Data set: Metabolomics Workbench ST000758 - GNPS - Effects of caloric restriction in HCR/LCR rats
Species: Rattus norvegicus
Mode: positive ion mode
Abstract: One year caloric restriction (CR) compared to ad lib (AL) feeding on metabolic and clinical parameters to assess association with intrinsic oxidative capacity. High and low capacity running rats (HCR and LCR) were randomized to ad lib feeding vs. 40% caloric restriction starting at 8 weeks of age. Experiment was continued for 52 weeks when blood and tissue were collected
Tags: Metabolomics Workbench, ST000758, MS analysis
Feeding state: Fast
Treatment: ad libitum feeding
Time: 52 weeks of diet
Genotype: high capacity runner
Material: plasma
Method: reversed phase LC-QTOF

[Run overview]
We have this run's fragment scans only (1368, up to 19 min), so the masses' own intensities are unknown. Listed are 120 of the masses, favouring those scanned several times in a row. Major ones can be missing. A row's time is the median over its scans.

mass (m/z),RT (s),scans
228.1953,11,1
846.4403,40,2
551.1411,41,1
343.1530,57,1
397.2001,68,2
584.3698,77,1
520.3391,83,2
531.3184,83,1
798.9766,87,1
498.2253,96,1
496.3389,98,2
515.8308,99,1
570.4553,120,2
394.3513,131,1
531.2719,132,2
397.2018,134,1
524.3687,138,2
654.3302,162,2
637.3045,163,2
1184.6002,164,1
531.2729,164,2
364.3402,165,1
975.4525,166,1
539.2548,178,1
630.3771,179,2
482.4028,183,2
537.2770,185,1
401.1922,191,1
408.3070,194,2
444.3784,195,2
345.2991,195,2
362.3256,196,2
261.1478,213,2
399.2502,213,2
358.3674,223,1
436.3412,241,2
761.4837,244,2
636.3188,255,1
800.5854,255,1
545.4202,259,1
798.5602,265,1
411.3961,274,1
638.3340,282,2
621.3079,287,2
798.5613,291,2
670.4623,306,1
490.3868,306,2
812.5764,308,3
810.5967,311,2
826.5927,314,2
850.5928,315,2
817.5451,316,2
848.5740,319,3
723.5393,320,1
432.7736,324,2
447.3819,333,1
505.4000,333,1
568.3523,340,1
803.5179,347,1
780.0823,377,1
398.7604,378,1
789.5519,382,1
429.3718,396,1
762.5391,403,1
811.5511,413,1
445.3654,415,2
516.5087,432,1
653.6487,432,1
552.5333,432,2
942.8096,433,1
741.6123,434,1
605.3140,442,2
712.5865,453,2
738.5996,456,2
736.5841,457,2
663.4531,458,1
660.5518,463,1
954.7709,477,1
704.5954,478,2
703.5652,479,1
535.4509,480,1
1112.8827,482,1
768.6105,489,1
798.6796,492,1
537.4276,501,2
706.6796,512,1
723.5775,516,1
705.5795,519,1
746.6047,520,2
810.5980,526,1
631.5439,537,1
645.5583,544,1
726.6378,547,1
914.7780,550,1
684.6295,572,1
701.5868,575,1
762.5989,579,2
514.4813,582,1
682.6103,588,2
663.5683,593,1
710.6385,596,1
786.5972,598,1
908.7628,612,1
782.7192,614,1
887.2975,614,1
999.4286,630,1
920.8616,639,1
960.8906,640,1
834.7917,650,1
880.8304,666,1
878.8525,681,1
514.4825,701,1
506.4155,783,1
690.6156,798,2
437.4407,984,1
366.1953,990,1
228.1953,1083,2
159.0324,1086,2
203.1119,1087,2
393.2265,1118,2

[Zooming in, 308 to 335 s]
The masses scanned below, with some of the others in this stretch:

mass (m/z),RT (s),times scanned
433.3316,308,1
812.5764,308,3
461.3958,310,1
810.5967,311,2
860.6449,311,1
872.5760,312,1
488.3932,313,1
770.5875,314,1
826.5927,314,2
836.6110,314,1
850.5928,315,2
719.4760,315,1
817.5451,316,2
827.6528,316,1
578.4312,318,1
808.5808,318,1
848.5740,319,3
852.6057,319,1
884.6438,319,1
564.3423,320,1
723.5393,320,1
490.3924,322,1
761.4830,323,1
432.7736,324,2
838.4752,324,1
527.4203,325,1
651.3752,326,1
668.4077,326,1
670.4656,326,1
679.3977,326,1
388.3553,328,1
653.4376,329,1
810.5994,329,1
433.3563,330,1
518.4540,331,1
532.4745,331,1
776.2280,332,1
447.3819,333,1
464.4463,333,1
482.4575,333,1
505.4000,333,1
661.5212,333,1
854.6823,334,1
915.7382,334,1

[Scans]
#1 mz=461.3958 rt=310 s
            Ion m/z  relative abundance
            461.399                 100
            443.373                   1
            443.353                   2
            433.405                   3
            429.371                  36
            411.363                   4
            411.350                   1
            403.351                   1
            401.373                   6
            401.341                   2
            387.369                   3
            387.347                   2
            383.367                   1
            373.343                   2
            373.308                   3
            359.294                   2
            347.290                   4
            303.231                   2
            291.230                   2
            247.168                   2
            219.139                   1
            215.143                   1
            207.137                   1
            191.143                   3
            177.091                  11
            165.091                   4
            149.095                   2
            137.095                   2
C30H53O3+; most likely C30H52O3 as [M+H]+. No structure assigned.
Annotated peaks:
  137.095 = C9H13O+
  165.091 = C10H13O2+
  177.091 = C11H13O2+
  191.143 = C13H19O+
  303.231 = C20H31O2+
  359.294 = C24H39O2+
  401.341 = C27H45O2+ loss of C3H8O
  411.363 = C29H47O+
  429.371 = C29H49O2+ loss of CH4O
  433.405 = C29H53O2+ loss of CO
  461.399 = C30H53O3+ (precursor)
Chance of each structure for C30H52O3 [M+H]+:
  COC12OC(C)(CCCC(C)CCCC(C)CCCC(C)C)CCC1=C(C)C(=O)C(C)=C2C, p=0.23
  COCc1c(C)c(C)c(O)c2c1OC(C)(CCCC(C)CCCC(C)CCCC(C)C)CC2, p=0.11
  COCc1c(C)c2c(c(C)c1O)CCC(C)(CCCC(C)CCCC(C)CCCC(C)C)O2, p=0.06
  COC1Cc2c(C)c(O)c(C)c(C)c2OC1(C)CCCC(C)CCCC(C)CCCC(C)C, p=0.06
  COC(C)(CCCC(C)CCCC(C)CCCC(C)C)CCC1=C(C)C(=O)C(C)=C(C)C1=O, p=0.06
  something else, p=0.48

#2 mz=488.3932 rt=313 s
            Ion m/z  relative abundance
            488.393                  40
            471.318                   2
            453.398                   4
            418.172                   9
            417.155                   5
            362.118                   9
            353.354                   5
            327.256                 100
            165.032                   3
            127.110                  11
Best ion formula, uncertain: C27H54NO6+.
Annotated peaks:
  327.256 = C19H35O4+
  488.393 = C27H54NO6+ (precursor)

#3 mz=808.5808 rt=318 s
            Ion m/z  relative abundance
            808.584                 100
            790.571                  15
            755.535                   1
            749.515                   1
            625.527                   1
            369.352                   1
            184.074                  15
C46H83NO8P+; most likely C46H82NO8P as [M+H]+. No structure assigned. Likely class: Glycerophospholipids.
Annotated peaks:
  184.074 = C5H15NO4P+
  749.515 = C43H74O8P+ loss of C3H9N
  790.571 = C46H81NO7P+ loss of H2O
  808.584 = C46H83NO8P+ (precursor)

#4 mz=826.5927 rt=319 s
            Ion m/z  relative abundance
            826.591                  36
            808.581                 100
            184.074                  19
Likely the lipid PC 38:4;O (C46H84NO9P, [M+H]+).
Annotated peaks:
  184.074 = C5H15NO4P+
  808.581 = C46H83NO8P+ loss of H2O
  826.591 = C46H85NO9P+ (precursor)

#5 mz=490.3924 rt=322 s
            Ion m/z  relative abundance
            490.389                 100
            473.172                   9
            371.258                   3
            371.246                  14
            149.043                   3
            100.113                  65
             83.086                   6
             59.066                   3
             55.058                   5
C30H52NO4+; most likely C30H51NO4 as [M+H]+. No structure assigned.
Annotated peaks:
  83.086 = C6H11+
  100.113 = C6H14N+
  490.389 = C30H52NO4+ (precursor)

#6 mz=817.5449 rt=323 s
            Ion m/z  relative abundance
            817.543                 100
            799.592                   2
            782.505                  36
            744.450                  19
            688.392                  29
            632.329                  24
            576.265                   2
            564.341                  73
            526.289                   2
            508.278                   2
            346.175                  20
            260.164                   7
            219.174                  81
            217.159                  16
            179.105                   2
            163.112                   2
C48H73N4O7+; most likely C48H69N3O7 as [M+NH4]+. No structure assigned.
Annotated peaks:
  217.159 = C15H21O+
  219.174 = C15H23O+
  346.175 = C18H24N3O4+
  564.341 = C33H46N3O5+
  817.543 = C48H73N4O7+ (precursor)
Chance of each structure for C48H69N3O7 [M+NH4]+:
  CC(C)(C)c1cc(Cn2c(=O)n(Cc3cc(C(C)(C)C)c(O)c(C(C)(C)C)c3)c(=O)n(C(O)c3cc(C(C)(C)C)c(O)c(C(C)(C)C)c3)c2=O)cc(C(C)(C)C)c1O (in silico), p=0.12
  CC(C)(C)c1cc(Cn2c(=O)n(Cc3cc(C(C)(C)C)c(O)c(C(C)(C)C)c3)c(=O)n(Cc3cc(C(C)(C)C)c(O)c(C(C)(C)CO)c3)c2=O)cc(C(C)(C)C)c1O (in silico), p=0.04
  something else, p=0.84

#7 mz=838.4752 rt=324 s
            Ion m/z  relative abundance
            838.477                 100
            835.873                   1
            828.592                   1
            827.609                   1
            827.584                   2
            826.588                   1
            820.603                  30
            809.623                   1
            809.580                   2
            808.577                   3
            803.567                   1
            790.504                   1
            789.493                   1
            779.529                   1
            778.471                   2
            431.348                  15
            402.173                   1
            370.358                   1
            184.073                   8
Best ion formula, uncertain: C48H69KN3O7+. This ion alone may not settle the call.

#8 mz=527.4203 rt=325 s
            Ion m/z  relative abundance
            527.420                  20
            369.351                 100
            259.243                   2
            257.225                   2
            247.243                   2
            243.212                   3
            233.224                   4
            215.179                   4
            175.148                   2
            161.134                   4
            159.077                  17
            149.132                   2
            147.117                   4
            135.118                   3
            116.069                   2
Best ion formula, uncertain: C33H55N2O3+.
Annotated peaks:
  147.117 = C11H15+
  159.077 = C6H11N2O3+
  161.134 = C12H17+
  233.224 = C12H29N2O2+
  527.420 = C33H55N2O3+ (precursor)

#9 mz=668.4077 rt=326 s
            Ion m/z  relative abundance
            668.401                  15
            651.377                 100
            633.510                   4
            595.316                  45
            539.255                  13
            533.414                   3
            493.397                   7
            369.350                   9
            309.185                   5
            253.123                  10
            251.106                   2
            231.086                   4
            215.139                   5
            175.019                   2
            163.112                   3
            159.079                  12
Ranked ion formulas (unconfirmed): C34H58N3O10+, score 0.24. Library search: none.

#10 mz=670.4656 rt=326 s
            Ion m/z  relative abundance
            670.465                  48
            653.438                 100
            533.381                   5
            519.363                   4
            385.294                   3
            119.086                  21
C40H64NO7+; most likely C40H60O7 as [M+NH4]+. No structure assigned.
Annotated peaks:
  119.086 = C9H11+
  533.381 = C32H53O6+
  653.438 = C40H61O7+ loss of NH3
  670.465 = C40H64NO7+ (precursor)

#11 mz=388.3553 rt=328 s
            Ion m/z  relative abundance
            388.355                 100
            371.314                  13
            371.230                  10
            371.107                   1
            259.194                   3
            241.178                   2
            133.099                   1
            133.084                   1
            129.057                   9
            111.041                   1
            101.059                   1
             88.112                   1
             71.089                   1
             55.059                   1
Best ion formula, uncertain: C24H47NNaO+. This ion alone may not settle the call.

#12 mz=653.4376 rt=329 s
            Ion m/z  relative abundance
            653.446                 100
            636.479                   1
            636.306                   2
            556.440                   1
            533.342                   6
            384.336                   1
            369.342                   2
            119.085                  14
Appears at about the same time as scan 10, and together they fit one molecule, C40H60O7, as [M+NH4]+ there and [M+H]+ here. The ion is then C40H61O7+.
Annotated peaks:
  119.085 = C9H11+
  653.446 = C40H61O7+ (precursor)

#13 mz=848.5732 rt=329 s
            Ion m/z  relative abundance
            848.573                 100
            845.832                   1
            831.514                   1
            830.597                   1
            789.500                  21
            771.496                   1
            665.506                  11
Best ion formula, uncertain: C46H84NNaO9P+. A better scan would help confirm this.

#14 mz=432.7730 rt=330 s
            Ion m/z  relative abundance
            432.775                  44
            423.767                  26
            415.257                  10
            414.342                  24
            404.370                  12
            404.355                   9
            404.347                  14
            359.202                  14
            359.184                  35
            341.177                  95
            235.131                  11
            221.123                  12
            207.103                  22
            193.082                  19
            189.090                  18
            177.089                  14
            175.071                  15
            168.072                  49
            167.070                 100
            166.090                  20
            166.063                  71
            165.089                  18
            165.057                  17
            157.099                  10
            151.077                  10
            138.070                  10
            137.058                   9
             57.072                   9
Low-mass fragments fit 151.077 C9H11O2+. No confident formula. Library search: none.

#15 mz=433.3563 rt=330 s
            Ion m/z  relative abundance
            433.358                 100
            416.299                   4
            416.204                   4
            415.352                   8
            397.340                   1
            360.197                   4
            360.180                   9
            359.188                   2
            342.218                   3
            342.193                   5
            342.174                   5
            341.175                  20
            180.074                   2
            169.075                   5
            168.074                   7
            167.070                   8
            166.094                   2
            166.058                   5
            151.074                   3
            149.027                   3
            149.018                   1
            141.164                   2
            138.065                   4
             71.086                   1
Low-mass fragments fit 141.164 C10H21+, 71.086 C5H11+. No confident formula. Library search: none.

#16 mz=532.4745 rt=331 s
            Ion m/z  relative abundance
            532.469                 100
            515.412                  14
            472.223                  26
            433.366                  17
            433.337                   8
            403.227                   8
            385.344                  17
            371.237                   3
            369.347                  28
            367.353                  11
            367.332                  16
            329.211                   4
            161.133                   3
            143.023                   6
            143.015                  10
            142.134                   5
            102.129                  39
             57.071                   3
Low-mass fragments fit 161.133 C12H17+, 102.129 C6H16N+, 57.071 C4H9+. No confident formula. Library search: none.

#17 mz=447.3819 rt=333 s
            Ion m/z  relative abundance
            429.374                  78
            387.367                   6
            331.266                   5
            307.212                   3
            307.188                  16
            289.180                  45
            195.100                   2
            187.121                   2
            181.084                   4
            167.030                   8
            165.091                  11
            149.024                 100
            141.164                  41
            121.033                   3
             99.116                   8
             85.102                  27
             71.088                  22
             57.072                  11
Composition C29H51O3+; not identified further.

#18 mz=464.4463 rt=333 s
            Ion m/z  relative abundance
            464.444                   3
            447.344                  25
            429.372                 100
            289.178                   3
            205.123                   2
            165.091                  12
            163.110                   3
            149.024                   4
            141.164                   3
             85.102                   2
Composition C30H58NO2+; not identified further. This ion alone may not settle the call. Much of the strong signal is not assigned to this ion.

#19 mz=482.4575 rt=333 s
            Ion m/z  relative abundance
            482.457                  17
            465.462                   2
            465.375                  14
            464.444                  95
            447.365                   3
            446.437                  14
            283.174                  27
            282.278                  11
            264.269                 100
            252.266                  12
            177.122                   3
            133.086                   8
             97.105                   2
Fragments are those of a ceramide. Mass fits Cer 18:1;O2/12:0, C30H59NO3, as [M+H]+.
Annotated peaks:
  264.269 = C18H34N+
  282.278 = C18H36NO+
  446.437 = C30H56NO+ loss of 2 H2O
  464.444 = C30H58NO2+ loss of H2O
  482.457 = C30H60NO3+ (precursor)

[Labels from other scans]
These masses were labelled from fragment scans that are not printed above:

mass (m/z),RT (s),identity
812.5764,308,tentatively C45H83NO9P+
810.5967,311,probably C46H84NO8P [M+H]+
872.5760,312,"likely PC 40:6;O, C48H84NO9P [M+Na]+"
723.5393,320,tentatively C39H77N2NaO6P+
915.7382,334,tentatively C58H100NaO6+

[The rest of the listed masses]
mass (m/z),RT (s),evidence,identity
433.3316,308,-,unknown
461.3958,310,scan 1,probably C30H52O3 [M+H]+
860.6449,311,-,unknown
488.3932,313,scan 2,tentatively C27H54NO6+
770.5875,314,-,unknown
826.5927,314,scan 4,"likely PC 38:4;O, C46H84NO9P [M+H]+"
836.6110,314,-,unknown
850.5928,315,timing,probably [M+H]+ of the molecule that gives 872.5760 (likely PC 40:6;O)
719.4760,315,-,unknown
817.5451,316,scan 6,probably C48H69N3O7 [M+NH4]+
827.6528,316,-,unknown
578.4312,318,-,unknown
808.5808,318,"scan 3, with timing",probably [M+H-H2O]+ of the molecule that gives 826.5927 (likely PC 38:4;O)
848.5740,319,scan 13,tentatively C46H84NNaO9P+
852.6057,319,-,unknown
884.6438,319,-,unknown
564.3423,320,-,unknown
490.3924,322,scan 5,probably C30H51NO4 [M+H]+
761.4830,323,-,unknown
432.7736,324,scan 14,unknown
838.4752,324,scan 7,tentatively C48H69KN3O7+
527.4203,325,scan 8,tentatively C33H55N2O3+
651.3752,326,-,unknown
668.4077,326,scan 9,unknown
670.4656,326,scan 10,probably C40H60O7 [M+NH4]+
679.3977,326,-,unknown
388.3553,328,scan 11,tentatively C24H47NNaO+
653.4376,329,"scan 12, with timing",probably [M+H]+ of the molecule that gives 670.4656 (C40H60O7)
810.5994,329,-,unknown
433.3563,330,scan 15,unknown
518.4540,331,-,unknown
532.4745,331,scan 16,unknown
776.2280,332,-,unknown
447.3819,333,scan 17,probably C29H51O3+
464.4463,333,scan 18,probably C30H58NO2+ (the spectrum may be mixed)
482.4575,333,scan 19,"Cer 18:1;O2/12:0, C30H59NO3 [M+H]+"
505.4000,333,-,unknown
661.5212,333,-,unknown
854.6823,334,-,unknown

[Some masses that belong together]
- At 312 s, 2 masses probably come from one molecule, likely PC 40:6;O (C48H84NO9P): 872.5760 [M+Na]+ and 850.5928 [M+H]+.
- At 314 s, 2 masses probably come from one molecule, likely PC 38:4;O (C46H84NO9P): 826.5927 [M+H]+ and 808.5808 [M+H-H2O]+.
- At 326 s, 2 masses probably come from one molecule, C40H60O7: 670.4656 [M+NH4]+ and 653.4376 [M+H]+.